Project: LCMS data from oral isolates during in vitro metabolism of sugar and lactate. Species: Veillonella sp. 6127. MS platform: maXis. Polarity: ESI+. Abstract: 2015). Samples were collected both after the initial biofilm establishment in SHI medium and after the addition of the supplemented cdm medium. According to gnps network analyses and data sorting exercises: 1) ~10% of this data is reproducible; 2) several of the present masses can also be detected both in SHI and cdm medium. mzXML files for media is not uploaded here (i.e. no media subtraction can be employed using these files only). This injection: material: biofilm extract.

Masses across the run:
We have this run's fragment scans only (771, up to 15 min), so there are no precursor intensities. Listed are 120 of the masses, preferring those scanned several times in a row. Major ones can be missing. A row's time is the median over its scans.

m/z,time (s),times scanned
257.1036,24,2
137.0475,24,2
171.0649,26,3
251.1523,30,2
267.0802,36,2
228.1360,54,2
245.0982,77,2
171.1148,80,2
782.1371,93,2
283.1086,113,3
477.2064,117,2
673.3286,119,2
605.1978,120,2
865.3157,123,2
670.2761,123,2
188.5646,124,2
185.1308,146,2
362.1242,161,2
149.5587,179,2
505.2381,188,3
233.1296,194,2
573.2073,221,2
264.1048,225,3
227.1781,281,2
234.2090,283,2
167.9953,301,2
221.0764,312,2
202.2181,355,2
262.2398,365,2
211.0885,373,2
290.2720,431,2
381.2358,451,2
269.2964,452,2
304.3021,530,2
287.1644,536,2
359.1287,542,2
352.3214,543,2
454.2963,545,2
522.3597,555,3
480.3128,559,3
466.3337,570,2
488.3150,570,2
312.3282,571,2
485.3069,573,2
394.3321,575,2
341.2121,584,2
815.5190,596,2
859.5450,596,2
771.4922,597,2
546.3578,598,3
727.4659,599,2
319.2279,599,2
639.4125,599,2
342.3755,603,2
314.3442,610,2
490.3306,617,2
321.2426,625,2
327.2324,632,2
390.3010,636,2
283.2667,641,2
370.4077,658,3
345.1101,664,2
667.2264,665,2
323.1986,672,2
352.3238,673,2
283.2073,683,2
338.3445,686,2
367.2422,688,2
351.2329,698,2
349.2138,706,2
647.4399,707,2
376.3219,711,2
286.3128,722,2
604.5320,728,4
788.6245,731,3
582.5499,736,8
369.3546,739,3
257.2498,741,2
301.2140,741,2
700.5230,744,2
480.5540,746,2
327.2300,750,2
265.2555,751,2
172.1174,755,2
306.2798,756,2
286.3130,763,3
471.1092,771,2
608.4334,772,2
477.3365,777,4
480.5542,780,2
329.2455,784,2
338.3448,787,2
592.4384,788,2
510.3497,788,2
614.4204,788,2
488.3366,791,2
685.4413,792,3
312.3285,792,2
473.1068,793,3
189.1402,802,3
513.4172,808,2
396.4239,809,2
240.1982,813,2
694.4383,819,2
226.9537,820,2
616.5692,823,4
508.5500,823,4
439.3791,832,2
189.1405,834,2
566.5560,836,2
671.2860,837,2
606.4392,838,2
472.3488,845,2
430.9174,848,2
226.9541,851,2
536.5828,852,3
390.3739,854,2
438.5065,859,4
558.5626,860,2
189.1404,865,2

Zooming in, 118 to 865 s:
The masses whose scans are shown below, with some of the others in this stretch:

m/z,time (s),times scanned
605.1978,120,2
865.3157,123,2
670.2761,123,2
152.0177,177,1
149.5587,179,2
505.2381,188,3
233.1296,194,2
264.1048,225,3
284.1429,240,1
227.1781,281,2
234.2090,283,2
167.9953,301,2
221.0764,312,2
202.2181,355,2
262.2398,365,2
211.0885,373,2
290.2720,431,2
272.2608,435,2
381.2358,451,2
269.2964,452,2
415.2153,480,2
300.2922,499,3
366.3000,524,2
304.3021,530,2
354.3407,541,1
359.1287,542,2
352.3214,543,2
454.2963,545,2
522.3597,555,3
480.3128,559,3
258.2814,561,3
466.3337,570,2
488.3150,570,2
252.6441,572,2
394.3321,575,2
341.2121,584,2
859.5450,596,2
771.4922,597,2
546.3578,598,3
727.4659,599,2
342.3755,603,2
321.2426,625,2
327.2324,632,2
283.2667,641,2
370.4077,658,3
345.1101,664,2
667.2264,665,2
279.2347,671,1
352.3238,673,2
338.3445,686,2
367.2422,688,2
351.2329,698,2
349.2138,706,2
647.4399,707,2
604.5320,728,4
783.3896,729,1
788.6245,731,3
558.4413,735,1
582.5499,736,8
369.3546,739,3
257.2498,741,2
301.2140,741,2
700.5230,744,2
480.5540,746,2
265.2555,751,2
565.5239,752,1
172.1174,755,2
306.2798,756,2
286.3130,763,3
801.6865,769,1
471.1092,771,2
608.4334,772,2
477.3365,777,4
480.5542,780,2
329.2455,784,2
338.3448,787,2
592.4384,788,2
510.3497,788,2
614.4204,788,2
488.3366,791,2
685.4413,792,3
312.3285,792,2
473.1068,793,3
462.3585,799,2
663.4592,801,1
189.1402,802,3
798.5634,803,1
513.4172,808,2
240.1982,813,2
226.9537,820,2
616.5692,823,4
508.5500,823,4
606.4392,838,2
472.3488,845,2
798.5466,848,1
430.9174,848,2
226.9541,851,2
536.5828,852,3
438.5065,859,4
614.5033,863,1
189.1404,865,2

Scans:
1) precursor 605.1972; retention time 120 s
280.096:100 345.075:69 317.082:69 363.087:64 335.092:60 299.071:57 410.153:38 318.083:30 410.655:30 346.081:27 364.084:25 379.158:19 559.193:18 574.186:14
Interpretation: Tentative formulas, best first: C28H33N2O13+, score 0.09. Neutral losses: CH2O2 to 559.193.

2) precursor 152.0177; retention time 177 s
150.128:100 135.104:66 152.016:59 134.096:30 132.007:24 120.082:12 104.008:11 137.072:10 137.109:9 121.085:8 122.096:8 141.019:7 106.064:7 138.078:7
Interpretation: Unassigned.

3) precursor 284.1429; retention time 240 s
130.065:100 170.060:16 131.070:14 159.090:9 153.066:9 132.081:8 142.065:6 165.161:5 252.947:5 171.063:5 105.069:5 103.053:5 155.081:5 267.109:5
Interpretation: [M+H]+ of C16H17N3O2; a weak lead is cyclo(L-Trp-L-Pro), O=C1NC(Cc2c[nH]c3ccccc23)C(=O)N2CCCC12 or something close to it. (p = 0.57).
Annotated peaks:
103.053: C8H7+
105.069: C8H9+
130.065: C9H8N+
132.081: C9H10N+
142.065: C10H8N+
153.066: C7H9N2O2+
155.081: C7H11N2O2+
159.090: C10H11N2+
170.060: C11H8NO+

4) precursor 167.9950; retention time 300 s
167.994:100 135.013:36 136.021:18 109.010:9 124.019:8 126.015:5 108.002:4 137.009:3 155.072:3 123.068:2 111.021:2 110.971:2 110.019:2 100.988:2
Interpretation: Likely 2-Mercaptobenzothiazole, Sc1nc2ccccc2s1 (C7H5NS2, [M+H]+). (p = 0.81). Class: Benzothiazoles. This scan alone may not settle the call.
Structure candidates for C7H5NS2 [M+H]+, most likely first:
2-Mercaptobenzothiazole, Sc1nc2ccccc2s1 (81%)
none of these (19%)
Annotated peaks:
109.010: C6H5S+
136.021: C7H6NS+
167.994: precursor

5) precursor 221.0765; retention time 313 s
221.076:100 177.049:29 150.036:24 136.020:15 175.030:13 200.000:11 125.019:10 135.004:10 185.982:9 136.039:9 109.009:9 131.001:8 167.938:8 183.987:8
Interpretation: Likely 2-(4-Morpholinyl)benzothiazole, c1ccc2sc(N3CCOCC3)nc2c1 (C11H12N2OS, [M+H]+).

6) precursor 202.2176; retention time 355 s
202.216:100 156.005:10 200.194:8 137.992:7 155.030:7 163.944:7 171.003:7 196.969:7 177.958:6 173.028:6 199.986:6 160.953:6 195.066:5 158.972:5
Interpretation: Ion formula probably C12H28NO+. This scan alone may not settle the call.

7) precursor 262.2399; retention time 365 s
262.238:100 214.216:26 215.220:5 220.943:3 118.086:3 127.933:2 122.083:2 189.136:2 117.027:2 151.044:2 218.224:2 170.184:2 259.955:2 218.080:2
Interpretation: Ion C14H32NO3+, likely [M+H]+ of C14H31NO3; structure open. This scan alone may not settle the call. (p = 0.74).
Structure candidates for C14H31NO3 [M+H]+, most likely first:
N,N-bis(2-hydroxyethyl)decan-1-amine oxide, CCCCCCCCCC[N+]([O-])(CCO)CCO (28%)
none of these (72%)
Annotated peaks:
118.086: C5H12NO2+
214.216: C13H28NO+
262.238: precursor

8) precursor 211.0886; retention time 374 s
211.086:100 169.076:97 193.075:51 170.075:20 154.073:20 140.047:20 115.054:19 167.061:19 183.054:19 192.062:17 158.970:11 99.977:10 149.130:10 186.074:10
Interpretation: Ion C13H11N2O+, likely [M+H]+ of C13H10N2O; structure open. (p = 0.84).
Structure candidates for C13H10N2O [M+H]+, most likely first:
1-acetyl beta carboline, CC(=O)c1nccc2c1[nH]c1ccccc12 (43%)
none of these (57%)
Annotated peaks:
115.054: C9H7+
167.061: C11H7N2+
169.076: C11H9N2+
183.054: C11H7N2O+
193.075: C13H9N2+
211.086: precursor

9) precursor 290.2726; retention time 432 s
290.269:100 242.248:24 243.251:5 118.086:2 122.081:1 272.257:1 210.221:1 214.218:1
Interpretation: Ion formula probably C16H36NO3+. This scan alone may not settle the call. (p = 0.75).
Annotated peaks:
118.086: C5H12NO2+
122.081: C4H12NO3+
242.248: C15H32NO+
272.257: C16H34NO2+
290.269: precursor

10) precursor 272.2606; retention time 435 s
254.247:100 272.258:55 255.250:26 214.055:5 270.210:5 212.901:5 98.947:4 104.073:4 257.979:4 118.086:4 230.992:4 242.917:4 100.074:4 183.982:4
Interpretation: Ion C16H34NO2+, likely [M+H]+ of C16H33NO2; structure open. (p = 0.79).
Structure candidates for C16H33NO2 [M+H]+, most likely first:
3-dehydrohexadecasphinganine, CCCCCCCCCCCCCC(=O)C(N)CO (10%)
none of these (90%)
Annotated peaks:
118.086: C5H12NO2+
254.247: C16H32NO+
272.258: precursor

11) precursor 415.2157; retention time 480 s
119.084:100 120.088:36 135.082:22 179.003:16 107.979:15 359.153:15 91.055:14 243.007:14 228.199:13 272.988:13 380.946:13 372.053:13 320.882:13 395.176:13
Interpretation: Ion formula probably C24H31O6+. This scan alone may not settle the call. Much of the strong signal is not assigned to this ion.

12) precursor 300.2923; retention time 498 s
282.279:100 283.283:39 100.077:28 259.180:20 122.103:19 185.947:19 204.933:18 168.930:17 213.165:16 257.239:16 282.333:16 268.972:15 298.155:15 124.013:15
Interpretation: The ion is C18H38NO2+.

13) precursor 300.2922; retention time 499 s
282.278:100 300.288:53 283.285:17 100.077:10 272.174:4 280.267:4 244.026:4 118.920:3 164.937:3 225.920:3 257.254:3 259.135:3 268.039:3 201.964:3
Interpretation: A weak lead: SPB 18:1;O2, C18H37NO2, [M+H]+. (p = 0.57).
Annotated peaks:
100.077: C5H10NO+
282.278: C18H36NO+
300.288: precursor

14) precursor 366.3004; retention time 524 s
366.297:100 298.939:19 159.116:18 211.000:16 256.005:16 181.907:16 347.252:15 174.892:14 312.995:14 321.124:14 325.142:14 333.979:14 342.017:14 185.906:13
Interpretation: Ion formula probably C20H41NNaO3+. Another ion of the same compound would help confirm this. Much of the strong signal is not assigned to this ion.

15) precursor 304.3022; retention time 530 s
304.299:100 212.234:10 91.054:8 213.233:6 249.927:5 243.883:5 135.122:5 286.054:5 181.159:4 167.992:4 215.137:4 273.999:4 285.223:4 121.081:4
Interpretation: [M]+ of C21H38N; a weak lead is Benzododecinium, CCCCCCCCCCCC[N+](C)(C)Cc1ccccc1 or something close to it.

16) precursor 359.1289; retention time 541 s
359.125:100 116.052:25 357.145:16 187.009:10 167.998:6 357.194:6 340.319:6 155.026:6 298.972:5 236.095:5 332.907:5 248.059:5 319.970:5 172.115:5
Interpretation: No annotation.

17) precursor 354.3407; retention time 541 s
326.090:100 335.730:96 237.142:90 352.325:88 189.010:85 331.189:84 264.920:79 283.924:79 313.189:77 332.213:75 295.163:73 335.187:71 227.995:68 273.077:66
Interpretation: Ion formula probably C22H44NO2+. This scan alone may not settle the call. Much of the strong signal is not assigned to this ion.

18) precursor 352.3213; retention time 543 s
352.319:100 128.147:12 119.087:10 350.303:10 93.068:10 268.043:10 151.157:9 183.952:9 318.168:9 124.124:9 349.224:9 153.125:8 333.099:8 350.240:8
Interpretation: Ion formula probably C20H43NNaO2+. Another ion of the same compound would help confirm this.

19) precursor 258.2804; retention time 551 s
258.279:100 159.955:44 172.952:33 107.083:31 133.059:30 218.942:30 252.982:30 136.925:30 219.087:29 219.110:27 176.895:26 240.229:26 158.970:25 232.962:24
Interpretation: Ion formula probably C16H36NO+. This scan alone may not settle the call. Much of the strong signal is not assigned to this ion.

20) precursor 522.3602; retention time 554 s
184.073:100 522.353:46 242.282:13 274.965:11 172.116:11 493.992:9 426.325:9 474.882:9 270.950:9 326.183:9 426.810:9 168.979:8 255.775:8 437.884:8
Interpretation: Ion formula probably C26H53NO7P+. (p = 0.58). Class: Glycerophospholipids.
Annotated peaks:
184.073: C5H15NO4P+
242.282: C16H36N+
522.353: precursor

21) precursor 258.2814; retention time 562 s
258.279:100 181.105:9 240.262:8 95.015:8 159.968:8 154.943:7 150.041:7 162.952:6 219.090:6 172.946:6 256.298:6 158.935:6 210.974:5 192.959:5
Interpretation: Ion formula probably C16H36NO+. This scan alone may not settle the call.

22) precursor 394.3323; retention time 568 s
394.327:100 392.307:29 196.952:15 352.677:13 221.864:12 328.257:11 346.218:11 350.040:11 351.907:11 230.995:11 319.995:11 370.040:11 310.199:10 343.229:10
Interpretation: Ion formula probably C22H45NNaO3+. Another ion of the same compound would help confirm this. Much of the strong signal is not assigned to this ion.

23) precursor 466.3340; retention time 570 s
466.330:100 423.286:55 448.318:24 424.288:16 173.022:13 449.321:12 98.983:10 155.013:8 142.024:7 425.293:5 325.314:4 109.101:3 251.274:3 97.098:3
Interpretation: Ion C23H49NO6P+, likely [M+H]+ of C23H48NO6P; structure open. (p = 0.96). Class: Glycerophospholipids.
Annotated peaks:
98.983: H4O4P+
109.101: C8H13+
142.024: C2H9NO4P+
251.274: C18H35+
423.286: C21H44O6P+
448.318: C23H47NO5P+
466.330: precursor

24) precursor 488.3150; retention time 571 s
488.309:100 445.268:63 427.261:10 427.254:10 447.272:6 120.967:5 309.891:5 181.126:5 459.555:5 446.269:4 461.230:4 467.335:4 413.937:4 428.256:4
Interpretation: Comes out with scan 23, and together they fit one molecule, C23H48NO6P, as [M+H]+ there and [M+Na]+ here. A weak lead: LPE O-18:1, C23H48NO6P, [M+Na]+. (p = 0.58).
Annotated peaks:
120.967: C2H2O4P+
427.254: C21H41NaO5P+
427.261: C21H41NaO5P+
445.268: C21H43NaO6P+
488.309: precursor

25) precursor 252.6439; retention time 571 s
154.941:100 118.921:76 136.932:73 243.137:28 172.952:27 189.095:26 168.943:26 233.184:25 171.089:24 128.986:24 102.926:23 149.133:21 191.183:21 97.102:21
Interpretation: No annotation.

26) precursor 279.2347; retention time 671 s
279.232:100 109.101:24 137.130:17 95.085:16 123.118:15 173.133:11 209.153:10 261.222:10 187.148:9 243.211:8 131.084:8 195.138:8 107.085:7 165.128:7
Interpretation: The ion is C18H31O2+. (p = 1.00).
Annotated peaks:
95.085: C7H11+
107.085: C8H11+
109.101: C8H13+
123.118: C9H15+
131.084: C10H11+
137.130: C10H17+
165.128: C11H17O+
195.138: C12H19O2+
209.153: C13H21O2+
243.211: C18H27+
261.222: C18H29O+
279.232: precursor

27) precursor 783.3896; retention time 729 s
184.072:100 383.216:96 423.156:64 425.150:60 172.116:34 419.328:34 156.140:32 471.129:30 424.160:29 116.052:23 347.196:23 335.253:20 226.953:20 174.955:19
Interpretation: Fragments with one fitting formula: 156.140 C9H18NO+.

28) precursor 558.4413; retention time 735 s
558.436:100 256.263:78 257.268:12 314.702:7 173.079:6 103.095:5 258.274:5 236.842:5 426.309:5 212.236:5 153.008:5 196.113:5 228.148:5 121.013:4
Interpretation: Tentative formulas, best first: C31H60NO7+, score 0.66. The first would be C31H59NO7 as [M+H]+. Assuming C31H60NO7+: peaks explained: 256.263 C16H34NO+, 212.236 C14H30N+, 196.113 C14H14N+, 173.079 C8H13O4+, 121.013 C3H5O5+.

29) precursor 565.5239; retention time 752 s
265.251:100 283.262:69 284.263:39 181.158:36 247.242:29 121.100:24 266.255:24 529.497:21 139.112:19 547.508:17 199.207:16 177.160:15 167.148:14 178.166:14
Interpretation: The ion is C36H69O4+. (p = 1.00).
Annotated peaks:
121.100: C9H13+
139.112: C9H15O+
181.158: C12H21O+
199.207: C13H27O+
247.242: C18H31+
265.251: C18H33O+
283.262: C18H35O2+
529.497: C36H65O2+
547.508: C36H67O3+

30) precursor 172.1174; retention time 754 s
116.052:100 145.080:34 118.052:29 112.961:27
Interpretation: Ion formula probably C9H18NS+. (p = 0.64).
Structure candidates for C9H17NS [M+H]+, most likely first:
CC1=NC(CC(C)C)SC1C (35%)
none of these (65%)
Annotated peaks:
116.052: C5H10NS+

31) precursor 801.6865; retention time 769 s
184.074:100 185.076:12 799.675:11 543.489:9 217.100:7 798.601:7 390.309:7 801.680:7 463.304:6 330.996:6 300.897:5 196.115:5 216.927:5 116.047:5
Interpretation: Lipid: SM 41:1;O2 (C46H93N2O6P, [M+H]+). Sum composition; the individual chains are not resolved.
Annotated peaks:
390.309: C21H45NO3P+
543.489: C33H68O3P+
801.680: precursor

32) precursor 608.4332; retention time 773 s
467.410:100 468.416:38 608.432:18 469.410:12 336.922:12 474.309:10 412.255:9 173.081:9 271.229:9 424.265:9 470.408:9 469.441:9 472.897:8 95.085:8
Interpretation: Level 3: PE 26:0 | C31H62NO8P | [M+H]+.
Annotated peaks:
95.085: C7H11+
173.081: C8H13O4+
467.410: C29H55O4+
608.432: precursor

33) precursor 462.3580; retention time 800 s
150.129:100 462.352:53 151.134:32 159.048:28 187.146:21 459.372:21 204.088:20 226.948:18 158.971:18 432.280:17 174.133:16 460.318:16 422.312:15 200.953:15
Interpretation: Fragments with one fitting formula: 150.129 C10H16N+.

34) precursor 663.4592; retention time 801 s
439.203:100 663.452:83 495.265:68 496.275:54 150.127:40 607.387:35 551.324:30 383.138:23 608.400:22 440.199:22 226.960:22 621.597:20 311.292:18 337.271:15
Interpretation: The ion is C42H64O4P+. (p = 0.96). Class: Organic phosphoric acids and derivatives.
Structure candidates for C42H63O4P [M+H]+, most likely first:
Tris(2,4-di-tert-butylphenyl)phosphate, CC(C)(C)c1ccc(OP(=O)(Oc2ccc(C(C)(C)C)cc2C(C)(C)C)Oc2ccc(C(C)(C)C)cc2C(C)(C)C)c(C(C)(C)C)c1 (20%)
tris(2,6-ditert-butylphenyl) phosphate, CC(C)(C)c1cccc(C(C)(C)C)c1OP(=O)(Oc1c(C(C)(C)C)cccc1C(C)(C)C)Oc1c(C(C)(C)C)cccc1C(C)(C)C (4%)
none of these (76%)
Annotated peaks:
383.138: C22H24O4P+
439.203: C26H32O4P+
495.265: C30H40O4P+
551.324: C34H48O4P+
607.387: C38H56O4P+
663.452: precursor

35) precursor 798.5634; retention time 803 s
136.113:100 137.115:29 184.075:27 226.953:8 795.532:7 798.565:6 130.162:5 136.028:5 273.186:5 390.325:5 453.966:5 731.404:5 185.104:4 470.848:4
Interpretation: A weak lead: PC 36:4;O, C44H80NO9P, [M+H]+. (p = 0.58).
Annotated peaks:
136.113: C9H14N+
273.186: C18H25O2+
798.565: precursor

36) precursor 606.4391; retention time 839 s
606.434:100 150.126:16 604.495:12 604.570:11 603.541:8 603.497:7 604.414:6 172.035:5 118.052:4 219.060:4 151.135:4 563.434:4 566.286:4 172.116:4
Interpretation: Neutral losses: HNCO to 563.434.

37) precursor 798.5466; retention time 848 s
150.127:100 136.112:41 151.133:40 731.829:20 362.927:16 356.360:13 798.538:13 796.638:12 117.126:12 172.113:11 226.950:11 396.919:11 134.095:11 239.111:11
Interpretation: Fragments with one fitting formula: 117.126 C7H17O+.

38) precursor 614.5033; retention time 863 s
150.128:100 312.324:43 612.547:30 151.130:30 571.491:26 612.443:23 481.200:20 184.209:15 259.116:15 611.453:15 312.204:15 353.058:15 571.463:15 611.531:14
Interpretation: Neutral losses: HNCO to 571.491. Fragments with one fitting formula: 150.128 C10H16N+.

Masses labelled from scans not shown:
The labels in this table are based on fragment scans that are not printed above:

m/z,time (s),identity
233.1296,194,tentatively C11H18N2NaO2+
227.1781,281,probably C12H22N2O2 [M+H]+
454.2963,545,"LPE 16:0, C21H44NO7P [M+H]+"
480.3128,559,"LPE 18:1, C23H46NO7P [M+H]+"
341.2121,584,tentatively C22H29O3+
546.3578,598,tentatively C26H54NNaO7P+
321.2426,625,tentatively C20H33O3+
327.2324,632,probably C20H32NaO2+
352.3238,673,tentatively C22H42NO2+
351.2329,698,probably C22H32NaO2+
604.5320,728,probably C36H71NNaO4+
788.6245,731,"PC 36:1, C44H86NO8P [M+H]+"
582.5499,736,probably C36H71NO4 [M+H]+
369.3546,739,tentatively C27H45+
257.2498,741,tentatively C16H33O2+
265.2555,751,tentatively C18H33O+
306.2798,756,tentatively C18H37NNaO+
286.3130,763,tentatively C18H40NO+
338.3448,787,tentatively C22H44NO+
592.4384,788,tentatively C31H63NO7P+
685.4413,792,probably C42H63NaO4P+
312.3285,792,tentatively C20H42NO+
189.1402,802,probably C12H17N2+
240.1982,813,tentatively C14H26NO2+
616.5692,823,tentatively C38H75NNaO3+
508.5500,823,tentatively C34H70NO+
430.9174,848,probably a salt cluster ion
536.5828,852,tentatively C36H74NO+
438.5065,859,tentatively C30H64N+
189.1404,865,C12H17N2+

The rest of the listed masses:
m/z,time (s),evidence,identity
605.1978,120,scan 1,unknown
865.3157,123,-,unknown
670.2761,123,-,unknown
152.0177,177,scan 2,unknown
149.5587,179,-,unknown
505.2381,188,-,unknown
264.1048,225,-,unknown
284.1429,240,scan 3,"tentatively cyclo(L-Trp-L-Pro) or an isomer, C16H17N3O2 [M+H]+"
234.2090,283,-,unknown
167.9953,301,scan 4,"likely 2-Mercaptobenzothiazole, C7H5NS2 [M+H]+, usually a lab contaminant"
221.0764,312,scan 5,"likely 2-(4-Morpholinyl)benzothiazole, C11H12N2OS [M+H]+, usually a lab contaminant"
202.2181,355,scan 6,tentatively C12H28NO+
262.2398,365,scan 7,probably C14H31NO3 [M+H]+
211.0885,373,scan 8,probably C13H10N2O [M+H]+
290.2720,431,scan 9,tentatively C16H36NO3+
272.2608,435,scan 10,probably C16H33NO2 [M+H]+
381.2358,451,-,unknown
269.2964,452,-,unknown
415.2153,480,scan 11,tentatively C24H31O6+ (the spectrum may be mixed)
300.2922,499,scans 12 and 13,"tentatively SPB 18:1;O2, C18H37NO2 [M+H]+"
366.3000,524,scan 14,tentatively C20H41NNaO3+ (the spectrum may be mixed)
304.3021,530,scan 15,"tentatively Benzododecinium or an isomer, C21H38N [M]+, usually a lab contaminant"
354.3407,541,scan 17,tentatively C22H44NO2+ (the spectrum may be mixed)
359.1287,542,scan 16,unknown
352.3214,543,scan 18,tentatively C20H43NNaO2+
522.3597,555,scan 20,tentatively C26H53NO7P+
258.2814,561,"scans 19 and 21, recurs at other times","tentatively C16H36NO+ (the spectrum may be mixed) (perhaps background, or a peak's tail)"
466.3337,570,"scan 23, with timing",probably [M+H]+ of the molecule that gives 488.3150 (tentatively LPE O-18:1)
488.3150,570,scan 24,"tentatively LPE O-18:1, C23H48NO6P [M+Na]+"
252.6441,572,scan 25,unknown
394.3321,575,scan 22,tentatively C22H45NNaO3+ (the spectrum may be mixed)
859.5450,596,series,"likely a PEG-type polymer or detergent, one of a series with steps of C2H4O"
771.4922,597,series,"likely a PEG-type polymer or detergent, one of a series with steps of C2H4O"
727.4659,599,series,"likely a PEG-type polymer or detergent, one of a series with steps of C2H4O"
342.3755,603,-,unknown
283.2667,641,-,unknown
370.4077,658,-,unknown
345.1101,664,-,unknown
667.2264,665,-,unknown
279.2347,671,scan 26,C18H31O2+
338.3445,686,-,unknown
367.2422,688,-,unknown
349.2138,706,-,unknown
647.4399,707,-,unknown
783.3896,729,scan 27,unknown
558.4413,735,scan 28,unknown
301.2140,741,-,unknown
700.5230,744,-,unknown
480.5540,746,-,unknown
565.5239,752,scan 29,C36H69O4+
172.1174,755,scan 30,tentatively C9H18NS+
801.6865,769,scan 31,"SM 41:1;O2, C46H93N2O6P [M+H]+"
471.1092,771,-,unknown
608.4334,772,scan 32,"PE 26:0, C31H62NO8P [M+H]+"
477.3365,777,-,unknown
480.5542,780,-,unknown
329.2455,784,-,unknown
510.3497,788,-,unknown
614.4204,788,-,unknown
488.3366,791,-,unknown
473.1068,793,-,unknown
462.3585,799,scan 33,unknown
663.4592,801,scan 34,C42H64O4P+
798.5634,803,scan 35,"tentatively PC 36:4;O, C44H80NO9P [M+H]+"
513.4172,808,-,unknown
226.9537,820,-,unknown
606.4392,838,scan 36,unknown
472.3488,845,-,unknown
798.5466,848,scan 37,unknown
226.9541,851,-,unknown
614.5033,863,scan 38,unknown

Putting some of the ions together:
- At 570 s, 2 masses probably come from one molecule, tentatively LPE O-18:1 (C23H48NO6P): 488.3150 [M+Na]+ and 466.3337 [M+H]+.